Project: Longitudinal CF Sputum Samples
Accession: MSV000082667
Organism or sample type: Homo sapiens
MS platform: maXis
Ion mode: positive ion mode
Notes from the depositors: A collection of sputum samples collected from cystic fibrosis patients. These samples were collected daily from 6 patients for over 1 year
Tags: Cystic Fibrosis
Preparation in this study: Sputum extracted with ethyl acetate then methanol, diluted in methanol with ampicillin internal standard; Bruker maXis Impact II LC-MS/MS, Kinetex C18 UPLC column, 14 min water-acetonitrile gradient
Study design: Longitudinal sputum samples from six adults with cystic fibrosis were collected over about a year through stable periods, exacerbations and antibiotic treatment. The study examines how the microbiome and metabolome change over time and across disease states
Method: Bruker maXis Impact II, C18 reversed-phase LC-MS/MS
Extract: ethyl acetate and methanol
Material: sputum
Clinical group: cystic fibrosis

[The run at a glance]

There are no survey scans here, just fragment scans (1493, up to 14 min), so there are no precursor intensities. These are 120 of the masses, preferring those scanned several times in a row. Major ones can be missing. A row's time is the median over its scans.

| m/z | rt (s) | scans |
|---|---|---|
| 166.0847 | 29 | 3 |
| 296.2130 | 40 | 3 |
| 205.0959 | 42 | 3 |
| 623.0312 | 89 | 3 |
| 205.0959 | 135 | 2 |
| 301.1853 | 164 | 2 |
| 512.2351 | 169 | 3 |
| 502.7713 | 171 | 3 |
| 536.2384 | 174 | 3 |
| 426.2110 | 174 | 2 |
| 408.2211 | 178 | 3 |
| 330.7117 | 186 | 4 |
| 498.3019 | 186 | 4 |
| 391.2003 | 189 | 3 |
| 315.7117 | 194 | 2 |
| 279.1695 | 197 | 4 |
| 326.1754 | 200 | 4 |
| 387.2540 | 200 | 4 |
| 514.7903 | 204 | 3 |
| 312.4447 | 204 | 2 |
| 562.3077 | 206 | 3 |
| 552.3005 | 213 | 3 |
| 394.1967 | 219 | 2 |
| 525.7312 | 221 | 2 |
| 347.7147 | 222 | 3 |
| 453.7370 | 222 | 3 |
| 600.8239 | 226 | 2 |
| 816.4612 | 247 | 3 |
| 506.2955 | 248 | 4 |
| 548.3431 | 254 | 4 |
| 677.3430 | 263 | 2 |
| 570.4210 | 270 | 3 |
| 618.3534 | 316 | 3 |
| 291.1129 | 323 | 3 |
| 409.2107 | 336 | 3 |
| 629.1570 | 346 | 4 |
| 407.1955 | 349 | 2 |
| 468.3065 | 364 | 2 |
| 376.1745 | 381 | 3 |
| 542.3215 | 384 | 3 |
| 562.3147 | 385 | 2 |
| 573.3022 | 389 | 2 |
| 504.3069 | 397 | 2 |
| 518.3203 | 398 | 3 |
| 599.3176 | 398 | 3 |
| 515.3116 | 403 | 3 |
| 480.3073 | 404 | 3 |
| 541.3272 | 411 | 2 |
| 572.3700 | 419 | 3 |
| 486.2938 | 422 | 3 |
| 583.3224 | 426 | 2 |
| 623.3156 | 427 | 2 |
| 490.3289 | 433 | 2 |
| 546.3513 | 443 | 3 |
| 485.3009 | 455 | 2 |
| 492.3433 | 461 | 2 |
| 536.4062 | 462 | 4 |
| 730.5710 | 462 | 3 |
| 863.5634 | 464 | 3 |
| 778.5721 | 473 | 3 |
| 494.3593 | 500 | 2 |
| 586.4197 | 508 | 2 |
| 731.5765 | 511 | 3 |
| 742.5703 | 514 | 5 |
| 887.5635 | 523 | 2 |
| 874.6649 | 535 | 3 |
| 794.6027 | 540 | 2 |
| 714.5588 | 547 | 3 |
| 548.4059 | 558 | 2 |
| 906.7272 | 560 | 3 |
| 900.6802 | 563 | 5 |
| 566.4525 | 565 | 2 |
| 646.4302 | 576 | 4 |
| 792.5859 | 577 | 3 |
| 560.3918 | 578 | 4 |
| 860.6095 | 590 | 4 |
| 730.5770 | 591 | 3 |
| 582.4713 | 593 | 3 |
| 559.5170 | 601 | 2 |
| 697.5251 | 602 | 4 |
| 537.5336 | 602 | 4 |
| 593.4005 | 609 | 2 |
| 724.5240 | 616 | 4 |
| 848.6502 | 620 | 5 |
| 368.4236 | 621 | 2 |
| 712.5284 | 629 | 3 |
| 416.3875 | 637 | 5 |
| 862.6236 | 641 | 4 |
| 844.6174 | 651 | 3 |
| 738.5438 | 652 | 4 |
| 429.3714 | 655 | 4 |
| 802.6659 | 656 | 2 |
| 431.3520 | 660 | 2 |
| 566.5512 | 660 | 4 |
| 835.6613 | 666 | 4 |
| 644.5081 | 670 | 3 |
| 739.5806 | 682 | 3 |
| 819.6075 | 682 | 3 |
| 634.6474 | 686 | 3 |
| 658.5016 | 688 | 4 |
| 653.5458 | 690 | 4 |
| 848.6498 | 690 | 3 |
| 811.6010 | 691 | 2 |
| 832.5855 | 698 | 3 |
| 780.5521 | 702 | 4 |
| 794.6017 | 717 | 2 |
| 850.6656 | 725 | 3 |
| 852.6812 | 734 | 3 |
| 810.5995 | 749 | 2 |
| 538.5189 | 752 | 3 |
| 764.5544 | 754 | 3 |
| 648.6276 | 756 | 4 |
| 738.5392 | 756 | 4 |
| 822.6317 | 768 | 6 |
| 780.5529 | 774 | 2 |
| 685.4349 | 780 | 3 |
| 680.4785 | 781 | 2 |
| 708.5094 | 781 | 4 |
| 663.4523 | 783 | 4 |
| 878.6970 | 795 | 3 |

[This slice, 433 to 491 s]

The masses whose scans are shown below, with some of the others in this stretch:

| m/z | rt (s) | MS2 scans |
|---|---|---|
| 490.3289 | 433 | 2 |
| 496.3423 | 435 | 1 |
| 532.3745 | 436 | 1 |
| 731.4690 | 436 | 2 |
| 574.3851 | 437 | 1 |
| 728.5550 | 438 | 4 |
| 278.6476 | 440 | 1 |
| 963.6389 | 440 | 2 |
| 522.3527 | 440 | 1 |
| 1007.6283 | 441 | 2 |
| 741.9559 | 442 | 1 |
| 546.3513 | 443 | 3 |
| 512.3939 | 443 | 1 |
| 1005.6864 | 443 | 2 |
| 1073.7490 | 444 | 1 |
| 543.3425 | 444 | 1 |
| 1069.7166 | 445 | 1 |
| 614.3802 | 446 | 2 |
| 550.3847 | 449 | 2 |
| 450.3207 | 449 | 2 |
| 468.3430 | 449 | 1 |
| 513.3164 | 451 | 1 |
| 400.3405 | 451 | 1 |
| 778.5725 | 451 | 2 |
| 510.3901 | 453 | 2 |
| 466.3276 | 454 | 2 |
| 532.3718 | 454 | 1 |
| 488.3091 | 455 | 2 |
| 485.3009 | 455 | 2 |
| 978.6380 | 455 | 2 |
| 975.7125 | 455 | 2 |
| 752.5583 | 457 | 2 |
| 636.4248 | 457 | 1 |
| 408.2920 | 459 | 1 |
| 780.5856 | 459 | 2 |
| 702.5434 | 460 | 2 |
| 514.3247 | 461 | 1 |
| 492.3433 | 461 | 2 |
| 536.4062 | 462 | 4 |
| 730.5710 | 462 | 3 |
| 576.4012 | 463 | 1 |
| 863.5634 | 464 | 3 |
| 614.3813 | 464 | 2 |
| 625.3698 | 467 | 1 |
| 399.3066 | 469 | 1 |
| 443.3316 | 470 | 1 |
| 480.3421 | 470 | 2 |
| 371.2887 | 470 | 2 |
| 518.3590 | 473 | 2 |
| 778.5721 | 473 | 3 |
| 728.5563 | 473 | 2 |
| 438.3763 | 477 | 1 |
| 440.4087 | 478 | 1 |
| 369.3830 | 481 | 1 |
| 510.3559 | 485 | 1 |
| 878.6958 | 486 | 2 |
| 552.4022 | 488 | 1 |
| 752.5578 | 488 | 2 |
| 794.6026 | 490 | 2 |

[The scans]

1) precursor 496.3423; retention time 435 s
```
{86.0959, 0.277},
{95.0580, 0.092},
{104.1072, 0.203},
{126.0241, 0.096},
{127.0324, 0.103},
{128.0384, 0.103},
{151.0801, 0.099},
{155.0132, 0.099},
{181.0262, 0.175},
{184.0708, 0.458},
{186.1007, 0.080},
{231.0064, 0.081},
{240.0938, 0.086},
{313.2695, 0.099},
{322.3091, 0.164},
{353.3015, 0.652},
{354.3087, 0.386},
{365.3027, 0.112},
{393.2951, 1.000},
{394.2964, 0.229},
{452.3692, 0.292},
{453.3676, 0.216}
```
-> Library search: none. No confident formula. Low-mass fragments fit 104.1072 C5H14NO+, 86.0959 C5H12N+. Possible markers: 104.1072 (choline).

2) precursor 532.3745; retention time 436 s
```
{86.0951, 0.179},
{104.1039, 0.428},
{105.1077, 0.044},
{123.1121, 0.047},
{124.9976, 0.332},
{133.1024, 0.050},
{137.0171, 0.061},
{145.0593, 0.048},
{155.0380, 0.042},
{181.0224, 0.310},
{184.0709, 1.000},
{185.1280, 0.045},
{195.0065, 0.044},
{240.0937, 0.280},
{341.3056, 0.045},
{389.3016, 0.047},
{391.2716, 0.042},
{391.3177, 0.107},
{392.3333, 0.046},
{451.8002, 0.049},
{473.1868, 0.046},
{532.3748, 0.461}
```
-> Assigned product ions: 184.0709 C5H15NO4P+, 124.9976 C2H6O4P+. C28H55NO6P+; most likely C28H54NO6P as [M+H]+. No structure assigned. (p = 0.84) Class: Glycerophospholipids.

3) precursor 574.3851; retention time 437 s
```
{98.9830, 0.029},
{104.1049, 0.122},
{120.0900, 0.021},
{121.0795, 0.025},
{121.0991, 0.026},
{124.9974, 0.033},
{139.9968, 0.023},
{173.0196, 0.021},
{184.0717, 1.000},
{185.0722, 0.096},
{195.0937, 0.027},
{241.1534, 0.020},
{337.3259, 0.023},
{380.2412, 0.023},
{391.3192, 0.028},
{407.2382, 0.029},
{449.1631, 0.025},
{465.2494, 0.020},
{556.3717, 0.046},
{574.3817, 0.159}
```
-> Peaks explained: 184.0717 C5H15NO4P+, 104.1049 C5H14NO+. Fragments are those of a lysophosphatidylcholine. Mass fits LPC 22:3, C30H56NO7P, as [M+H]+. Double-bond position and branching are not determined.

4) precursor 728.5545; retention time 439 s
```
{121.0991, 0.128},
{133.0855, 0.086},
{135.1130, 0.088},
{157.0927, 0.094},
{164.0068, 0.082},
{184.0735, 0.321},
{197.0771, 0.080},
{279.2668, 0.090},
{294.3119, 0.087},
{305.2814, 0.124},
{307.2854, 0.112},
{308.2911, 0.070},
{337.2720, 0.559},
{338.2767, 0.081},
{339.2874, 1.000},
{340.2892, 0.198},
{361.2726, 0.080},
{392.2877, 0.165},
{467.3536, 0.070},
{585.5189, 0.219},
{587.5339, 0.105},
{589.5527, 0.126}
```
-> Ion formula C41H79NO7P+; adduct and structure open. (p = 0.98)

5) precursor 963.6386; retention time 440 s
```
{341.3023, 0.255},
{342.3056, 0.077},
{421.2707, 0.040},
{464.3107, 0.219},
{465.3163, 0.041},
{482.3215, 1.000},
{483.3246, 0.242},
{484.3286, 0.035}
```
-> Ion formula C46H97N2O14P2+; adduct and structure open. (p = 0.95) Class: Glycerophospholipids.

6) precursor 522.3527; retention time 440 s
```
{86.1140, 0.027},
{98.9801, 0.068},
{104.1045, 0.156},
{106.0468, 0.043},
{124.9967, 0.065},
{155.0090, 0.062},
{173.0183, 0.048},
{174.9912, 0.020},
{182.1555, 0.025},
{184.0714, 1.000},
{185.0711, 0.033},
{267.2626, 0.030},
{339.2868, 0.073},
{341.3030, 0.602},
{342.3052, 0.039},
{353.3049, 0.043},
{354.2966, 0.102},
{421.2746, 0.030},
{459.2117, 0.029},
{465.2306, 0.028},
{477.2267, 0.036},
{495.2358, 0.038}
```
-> Ion formula C26H53NO7P+; adduct and structure open. (p = 0.99) Class: Glycerophospholipids.

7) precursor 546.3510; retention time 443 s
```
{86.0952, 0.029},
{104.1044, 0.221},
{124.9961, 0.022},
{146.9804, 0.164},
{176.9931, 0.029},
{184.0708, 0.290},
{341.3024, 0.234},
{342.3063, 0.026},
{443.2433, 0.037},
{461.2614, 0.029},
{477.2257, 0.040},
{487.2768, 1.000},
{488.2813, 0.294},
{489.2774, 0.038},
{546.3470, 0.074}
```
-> Tentative: LPC 18:0 (C26H54NO7P, [M+Na]+). Branching and the place of the chain on the backbone are not determined.

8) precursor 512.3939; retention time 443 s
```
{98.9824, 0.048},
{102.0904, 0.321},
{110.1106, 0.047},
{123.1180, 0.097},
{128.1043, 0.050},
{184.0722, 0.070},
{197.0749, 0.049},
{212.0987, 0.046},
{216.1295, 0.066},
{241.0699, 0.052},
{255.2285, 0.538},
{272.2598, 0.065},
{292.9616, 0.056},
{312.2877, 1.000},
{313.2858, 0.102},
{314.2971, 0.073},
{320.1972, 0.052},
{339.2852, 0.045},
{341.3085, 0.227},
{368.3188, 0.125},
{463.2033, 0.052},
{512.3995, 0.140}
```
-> Best ion formula, uncertain: C29H54NO6+. This scan alone may not settle the call. (p = 0.79)

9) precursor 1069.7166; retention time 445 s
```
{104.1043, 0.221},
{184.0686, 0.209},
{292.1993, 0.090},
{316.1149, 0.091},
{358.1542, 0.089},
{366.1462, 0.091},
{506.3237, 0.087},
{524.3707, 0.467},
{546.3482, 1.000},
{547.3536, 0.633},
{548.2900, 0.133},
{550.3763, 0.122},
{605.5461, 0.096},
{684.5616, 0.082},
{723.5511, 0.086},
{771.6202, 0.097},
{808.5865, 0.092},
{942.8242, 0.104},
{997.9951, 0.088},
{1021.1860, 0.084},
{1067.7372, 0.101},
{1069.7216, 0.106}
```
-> Elutes with scan 7, and the two masses fit one molecule, C26H54NO7P, as [M+Na]+ there and [2M+Na]+ here. The ion is then C52H108N2NaO14P2+.

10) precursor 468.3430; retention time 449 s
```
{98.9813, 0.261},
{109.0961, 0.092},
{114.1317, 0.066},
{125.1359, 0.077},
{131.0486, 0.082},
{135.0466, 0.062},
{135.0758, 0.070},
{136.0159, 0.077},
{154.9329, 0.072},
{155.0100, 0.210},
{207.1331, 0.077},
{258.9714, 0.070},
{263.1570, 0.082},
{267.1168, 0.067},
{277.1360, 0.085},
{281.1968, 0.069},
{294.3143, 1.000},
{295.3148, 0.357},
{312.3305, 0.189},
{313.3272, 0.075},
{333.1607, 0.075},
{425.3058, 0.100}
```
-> Ion formula C23H51NO6P+; adduct and structure open. (p = 0.92)

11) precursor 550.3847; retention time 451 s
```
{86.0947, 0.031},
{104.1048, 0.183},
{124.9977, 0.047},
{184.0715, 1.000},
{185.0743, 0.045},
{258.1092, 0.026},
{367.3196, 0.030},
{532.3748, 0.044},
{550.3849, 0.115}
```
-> LPC 20:1, C28H56NO7P, [M+H]+; lysophosphatidylcholine by its class-specific fragments. The chain is known only by its carbons and double bonds.

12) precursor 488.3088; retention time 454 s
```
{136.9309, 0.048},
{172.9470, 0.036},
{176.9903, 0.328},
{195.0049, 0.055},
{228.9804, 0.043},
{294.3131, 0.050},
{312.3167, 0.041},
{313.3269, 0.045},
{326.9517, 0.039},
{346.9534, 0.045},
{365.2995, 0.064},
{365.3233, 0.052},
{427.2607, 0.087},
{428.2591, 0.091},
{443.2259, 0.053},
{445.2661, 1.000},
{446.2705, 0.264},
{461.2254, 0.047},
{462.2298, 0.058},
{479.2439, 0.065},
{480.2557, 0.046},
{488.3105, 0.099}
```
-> Probably LPE O-18:1, C23H48NO6P, as [M+Na]+. (p = 0.75)

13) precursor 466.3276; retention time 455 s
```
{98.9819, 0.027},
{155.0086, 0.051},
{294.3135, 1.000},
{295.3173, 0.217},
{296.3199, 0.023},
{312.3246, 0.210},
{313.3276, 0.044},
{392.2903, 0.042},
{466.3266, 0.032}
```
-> Comes out with scan 12, and together they fit one molecule, C23H48NO6P, as [M+Na]+ there and [M+H]+ here. That would make the ion C23H49NO6P+.

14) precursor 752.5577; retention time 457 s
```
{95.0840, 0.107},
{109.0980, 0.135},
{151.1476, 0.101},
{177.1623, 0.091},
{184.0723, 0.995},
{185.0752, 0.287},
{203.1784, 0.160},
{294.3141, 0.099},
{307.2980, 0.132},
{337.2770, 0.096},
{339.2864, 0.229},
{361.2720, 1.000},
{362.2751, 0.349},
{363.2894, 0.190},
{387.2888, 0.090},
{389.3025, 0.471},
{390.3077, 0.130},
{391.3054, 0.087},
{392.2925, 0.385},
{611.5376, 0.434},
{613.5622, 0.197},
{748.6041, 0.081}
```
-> Best ion formula, uncertain: C41H80NNaO7P+. Another ion of the same compound would help confirm this. (p = 0.82)

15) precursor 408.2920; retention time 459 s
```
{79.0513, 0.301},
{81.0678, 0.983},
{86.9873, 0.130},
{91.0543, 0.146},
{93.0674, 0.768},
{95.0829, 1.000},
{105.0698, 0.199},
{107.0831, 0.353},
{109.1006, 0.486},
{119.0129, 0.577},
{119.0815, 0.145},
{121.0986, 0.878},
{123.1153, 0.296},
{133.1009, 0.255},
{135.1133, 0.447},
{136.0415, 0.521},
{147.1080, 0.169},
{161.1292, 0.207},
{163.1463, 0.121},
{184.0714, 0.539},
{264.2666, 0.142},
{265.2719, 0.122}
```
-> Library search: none. No confident formula. Low-mass fragments fit 133.1009 C10H13+, 123.1153 C9H15+, 109.1006 C8H13+, 105.0698 C8H9+, 91.0543 C7H7+.

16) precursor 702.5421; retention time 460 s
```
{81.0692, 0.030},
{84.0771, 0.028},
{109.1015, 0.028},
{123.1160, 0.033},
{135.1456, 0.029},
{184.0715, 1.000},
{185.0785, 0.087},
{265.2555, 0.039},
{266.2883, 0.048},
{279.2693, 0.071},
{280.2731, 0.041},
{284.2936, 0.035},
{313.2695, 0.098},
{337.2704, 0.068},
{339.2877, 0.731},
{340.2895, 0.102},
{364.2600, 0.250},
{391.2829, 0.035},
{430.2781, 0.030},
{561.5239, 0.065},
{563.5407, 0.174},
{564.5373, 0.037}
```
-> Ion formula C39H77NO7P+; adduct and structure open. (p = 1.00) Class: Glycerophospholipids.

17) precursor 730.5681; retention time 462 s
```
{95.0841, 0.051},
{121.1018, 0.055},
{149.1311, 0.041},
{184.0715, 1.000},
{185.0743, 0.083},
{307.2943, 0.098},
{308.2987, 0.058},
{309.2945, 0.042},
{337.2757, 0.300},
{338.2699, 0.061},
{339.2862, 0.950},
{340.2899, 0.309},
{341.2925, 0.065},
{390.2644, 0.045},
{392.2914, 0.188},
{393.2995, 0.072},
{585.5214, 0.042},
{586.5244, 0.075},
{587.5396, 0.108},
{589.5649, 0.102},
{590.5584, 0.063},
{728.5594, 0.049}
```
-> Ion formula C41H81NO7P+; adduct and structure open. (p = 1.00) Class: Glycerophospholipids.

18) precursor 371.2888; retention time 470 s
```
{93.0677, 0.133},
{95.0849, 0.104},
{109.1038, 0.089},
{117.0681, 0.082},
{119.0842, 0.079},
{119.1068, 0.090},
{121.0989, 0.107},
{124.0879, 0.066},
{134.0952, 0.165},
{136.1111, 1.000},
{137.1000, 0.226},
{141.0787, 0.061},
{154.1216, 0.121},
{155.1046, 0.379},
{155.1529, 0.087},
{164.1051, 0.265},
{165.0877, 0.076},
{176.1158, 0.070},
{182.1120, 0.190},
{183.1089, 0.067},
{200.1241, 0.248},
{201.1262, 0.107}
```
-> Best ion formula, uncertain: C20H39N2O4+. (p = 0.73)

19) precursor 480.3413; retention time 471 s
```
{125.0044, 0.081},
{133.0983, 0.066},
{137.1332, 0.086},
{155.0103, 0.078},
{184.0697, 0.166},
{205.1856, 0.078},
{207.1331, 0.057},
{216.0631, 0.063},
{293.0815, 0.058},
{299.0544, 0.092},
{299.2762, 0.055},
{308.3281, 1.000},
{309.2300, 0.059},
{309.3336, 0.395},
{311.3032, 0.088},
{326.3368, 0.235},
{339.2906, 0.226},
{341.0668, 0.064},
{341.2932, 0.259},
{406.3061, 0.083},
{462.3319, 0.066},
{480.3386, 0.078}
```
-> Fragment formulas: 406.3061 C21H45NO4P+, 326.3368 C21H44NO+, 308.3281 C21H42N+. Best ion formula, uncertain: C24H51NO6P+. (p = 0.66)

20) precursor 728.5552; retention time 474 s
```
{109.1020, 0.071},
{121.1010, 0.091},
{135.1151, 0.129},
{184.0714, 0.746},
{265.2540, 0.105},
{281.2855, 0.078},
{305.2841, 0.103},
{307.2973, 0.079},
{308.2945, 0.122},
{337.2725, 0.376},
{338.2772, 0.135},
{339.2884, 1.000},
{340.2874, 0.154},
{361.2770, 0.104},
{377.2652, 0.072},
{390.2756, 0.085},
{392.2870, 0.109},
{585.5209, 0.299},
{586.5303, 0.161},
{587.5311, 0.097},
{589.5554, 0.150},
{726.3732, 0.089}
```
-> Ion formula C41H79NO7P+; adduct and structure open. (p = 1.00) Class: Glycerophospholipids.

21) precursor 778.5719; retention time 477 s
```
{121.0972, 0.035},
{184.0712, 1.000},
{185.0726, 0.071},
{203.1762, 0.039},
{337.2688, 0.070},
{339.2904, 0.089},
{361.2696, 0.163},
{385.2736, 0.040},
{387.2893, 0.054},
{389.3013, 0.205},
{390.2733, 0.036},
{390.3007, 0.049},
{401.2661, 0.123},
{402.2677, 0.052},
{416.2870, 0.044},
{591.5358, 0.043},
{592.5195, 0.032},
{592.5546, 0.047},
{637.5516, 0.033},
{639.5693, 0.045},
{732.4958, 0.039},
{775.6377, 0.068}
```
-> C45H81NO7P+; most likely C45H80NO7P as [M+H]+. No structure assigned. (p = 0.91) Class: Glycerophospholipids.

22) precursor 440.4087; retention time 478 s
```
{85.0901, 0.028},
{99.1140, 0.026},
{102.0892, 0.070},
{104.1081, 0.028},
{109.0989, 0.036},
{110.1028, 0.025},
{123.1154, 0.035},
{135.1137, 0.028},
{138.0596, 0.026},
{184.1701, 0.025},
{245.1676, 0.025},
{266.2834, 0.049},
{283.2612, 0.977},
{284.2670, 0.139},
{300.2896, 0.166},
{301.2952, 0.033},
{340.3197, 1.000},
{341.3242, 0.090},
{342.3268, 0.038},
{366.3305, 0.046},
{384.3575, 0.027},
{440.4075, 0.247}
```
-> C27H54NO3+; most likely C27H53NO3 as [M+H]+. No structure assigned. (p = 0.94). Class: Fatty Acyls.
Chance of each structure for C27H53NO3 [M+H]+: CCCCCCCCCCCCCCCC(=O)OCCN1C(C)(C)CC(O)CC1(C)C (in silico) (21%); something else (79%)

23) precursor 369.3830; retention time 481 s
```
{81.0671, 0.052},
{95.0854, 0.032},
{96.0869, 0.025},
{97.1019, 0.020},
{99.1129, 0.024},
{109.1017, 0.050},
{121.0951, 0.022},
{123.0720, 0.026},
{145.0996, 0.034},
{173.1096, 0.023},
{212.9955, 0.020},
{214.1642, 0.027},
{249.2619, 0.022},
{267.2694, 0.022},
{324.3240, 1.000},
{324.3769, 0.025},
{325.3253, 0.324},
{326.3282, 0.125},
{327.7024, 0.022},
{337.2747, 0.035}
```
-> [M+H]+ of C23H48N2O; a weak lead is Stearamidopropyl dimethylamine, CCCCCCCCCCCCCCCCCC(=O)NCCCN(C)C or something close to it. This scan alone may not settle the call. (p = 0.60)

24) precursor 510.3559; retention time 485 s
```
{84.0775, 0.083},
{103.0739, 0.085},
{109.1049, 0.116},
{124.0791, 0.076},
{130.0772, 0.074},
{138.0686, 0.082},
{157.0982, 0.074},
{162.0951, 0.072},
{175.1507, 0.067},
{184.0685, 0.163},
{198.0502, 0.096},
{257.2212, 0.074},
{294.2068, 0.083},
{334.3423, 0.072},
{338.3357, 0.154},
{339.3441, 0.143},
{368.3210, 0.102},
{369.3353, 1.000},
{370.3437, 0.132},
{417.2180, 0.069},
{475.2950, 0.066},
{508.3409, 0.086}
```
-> Best ion formula, uncertain: C25H53NO7P+. (p = 0.80) Class: Glycerophospholipids.

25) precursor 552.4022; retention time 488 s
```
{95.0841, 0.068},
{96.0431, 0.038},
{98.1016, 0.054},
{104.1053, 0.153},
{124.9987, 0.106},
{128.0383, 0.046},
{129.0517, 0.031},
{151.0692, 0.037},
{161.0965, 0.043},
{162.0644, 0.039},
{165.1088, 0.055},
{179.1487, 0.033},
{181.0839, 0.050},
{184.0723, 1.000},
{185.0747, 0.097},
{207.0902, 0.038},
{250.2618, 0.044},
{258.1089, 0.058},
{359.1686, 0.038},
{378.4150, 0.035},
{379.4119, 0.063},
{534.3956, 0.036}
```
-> LPC 20:0, C28H58NO7P, [M+H]+; lysophosphatidylcholine by its class-specific fragments.

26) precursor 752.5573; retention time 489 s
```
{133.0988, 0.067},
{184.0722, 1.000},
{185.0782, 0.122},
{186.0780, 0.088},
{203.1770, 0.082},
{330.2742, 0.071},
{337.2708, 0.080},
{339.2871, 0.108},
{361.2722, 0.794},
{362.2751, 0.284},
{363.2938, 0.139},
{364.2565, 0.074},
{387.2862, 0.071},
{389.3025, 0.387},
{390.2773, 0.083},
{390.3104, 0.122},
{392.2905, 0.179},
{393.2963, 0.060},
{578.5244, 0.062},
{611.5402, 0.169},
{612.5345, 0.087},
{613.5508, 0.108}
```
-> Ion formula C43H79NO7P+; adduct and structure open. (p = 0.99) Class: Glycerophospholipids.

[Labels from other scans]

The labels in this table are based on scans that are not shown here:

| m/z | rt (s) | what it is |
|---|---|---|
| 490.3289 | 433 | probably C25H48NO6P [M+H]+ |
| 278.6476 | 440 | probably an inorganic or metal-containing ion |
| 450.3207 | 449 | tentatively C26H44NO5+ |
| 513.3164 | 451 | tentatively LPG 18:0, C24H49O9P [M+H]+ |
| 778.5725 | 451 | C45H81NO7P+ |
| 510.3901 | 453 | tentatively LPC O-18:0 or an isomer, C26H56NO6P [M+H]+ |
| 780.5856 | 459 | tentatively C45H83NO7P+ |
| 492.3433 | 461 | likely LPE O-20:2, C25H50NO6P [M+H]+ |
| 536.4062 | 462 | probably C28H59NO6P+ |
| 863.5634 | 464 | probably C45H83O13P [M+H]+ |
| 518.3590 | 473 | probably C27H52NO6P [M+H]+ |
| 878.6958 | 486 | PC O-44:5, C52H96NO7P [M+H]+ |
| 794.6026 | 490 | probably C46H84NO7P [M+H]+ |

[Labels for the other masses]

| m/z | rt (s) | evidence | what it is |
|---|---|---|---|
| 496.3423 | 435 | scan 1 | unknown |
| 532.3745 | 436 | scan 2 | probably C28H54NO6P [M+H]+ |
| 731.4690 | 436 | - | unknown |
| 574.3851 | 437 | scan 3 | LPC 22:3, C30H56NO7P [M+H]+ |
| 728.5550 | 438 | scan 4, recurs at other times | C41H79NO7P+ (perhaps background, or a peak's tail) |
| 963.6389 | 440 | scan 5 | C46H97N2O14P2+ |
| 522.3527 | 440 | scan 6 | C26H53NO7P+ |
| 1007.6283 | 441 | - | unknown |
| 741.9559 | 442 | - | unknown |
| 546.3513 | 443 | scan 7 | tentatively LPC 18:0 or an isomer, C26H54NO7P [M+Na]+ |
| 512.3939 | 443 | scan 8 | tentatively C29H54NO6+ |
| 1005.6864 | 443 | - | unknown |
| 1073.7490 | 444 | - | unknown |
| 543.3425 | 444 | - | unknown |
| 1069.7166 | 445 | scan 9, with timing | probably [2M+Na]+ of the molecule that gives 546.3513 (tentatively LPC 18:0 or an isomer) |
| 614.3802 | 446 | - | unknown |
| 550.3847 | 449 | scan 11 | LPC 20:1, C28H56NO7P [M+H]+ |
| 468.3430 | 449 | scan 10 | C23H51NO6P+ |
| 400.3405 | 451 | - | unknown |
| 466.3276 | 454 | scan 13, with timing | probably [M+H]+ of the molecule that gives 488.3091 (likely LPE O-18:1) |
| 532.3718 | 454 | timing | probably [M+Na]+ of the molecule that gives 510.3901 (tentatively LPC O-18:0 or an isomer) |
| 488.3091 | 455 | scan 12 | likely LPE O-18:1, C23H48NO6P [M+Na]+ |
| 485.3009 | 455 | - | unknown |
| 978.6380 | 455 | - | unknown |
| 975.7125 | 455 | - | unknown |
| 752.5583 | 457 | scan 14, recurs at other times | tentatively C41H80NNaO7P+ (perhaps background, or a peak's tail) |
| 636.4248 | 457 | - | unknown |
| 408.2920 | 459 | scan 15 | unknown |
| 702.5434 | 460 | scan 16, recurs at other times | C39H77NO7P+ (perhaps background, or a peak's tail) |
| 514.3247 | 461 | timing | probably [M+Na]+ of the molecule that gives 492.3433 (likely LPE O-20:2) |
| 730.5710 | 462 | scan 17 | C41H81NO7P+ |
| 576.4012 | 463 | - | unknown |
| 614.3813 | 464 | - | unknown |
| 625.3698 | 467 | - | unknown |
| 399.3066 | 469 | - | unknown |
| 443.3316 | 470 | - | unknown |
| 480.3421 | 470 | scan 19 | tentatively C24H51NO6P+ |
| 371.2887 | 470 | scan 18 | tentatively C20H39N2O4+ |
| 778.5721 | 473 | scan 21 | probably C45H80NO7P [M+H]+ |
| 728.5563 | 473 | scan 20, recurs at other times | C41H79NO7P+ (perhaps background, or a peak's tail) |
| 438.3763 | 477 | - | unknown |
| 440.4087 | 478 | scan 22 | probably C27H53NO3 [M+H]+ |
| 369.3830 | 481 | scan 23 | tentatively Stearamidopropyl dimethylamine or an isomer, C23H48N2O [M+H]+, usually a lab contaminant |
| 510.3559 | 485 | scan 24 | tentatively C25H53NO7P+ |
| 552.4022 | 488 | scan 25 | LPC 20:0, C28H58NO7P [M+H]+ |
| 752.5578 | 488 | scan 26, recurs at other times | C43H79NO7P+ (perhaps background, or a peak's tail) |

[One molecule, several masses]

- At 443 s, 2 masses probably come from one molecule, tentatively LPC 18:0 or an isomer (C26H54NO7P): 546.3513 [M+Na]+ and 1069.7166 [2M+Na]+.
- At 453 s, 2 masses probably come from one molecule, tentatively LPC O-18:0 or an isomer (C26H56NO6P): 510.3901 [M+H]+ and 532.3718 [M+Na]+.
- At 455 s, 2 masses probably come from one molecule, likely LPE O-18:1 (C23H48NO6P): 488.3091 [M+Na]+ and 466.3276 [M+H]+.
- At 461 s, 2 masses probably come from one molecule, likely LPE O-20:2 (C25H50NO6P): 492.3433 [M+H]+ and 514.3247 [M+Na]+.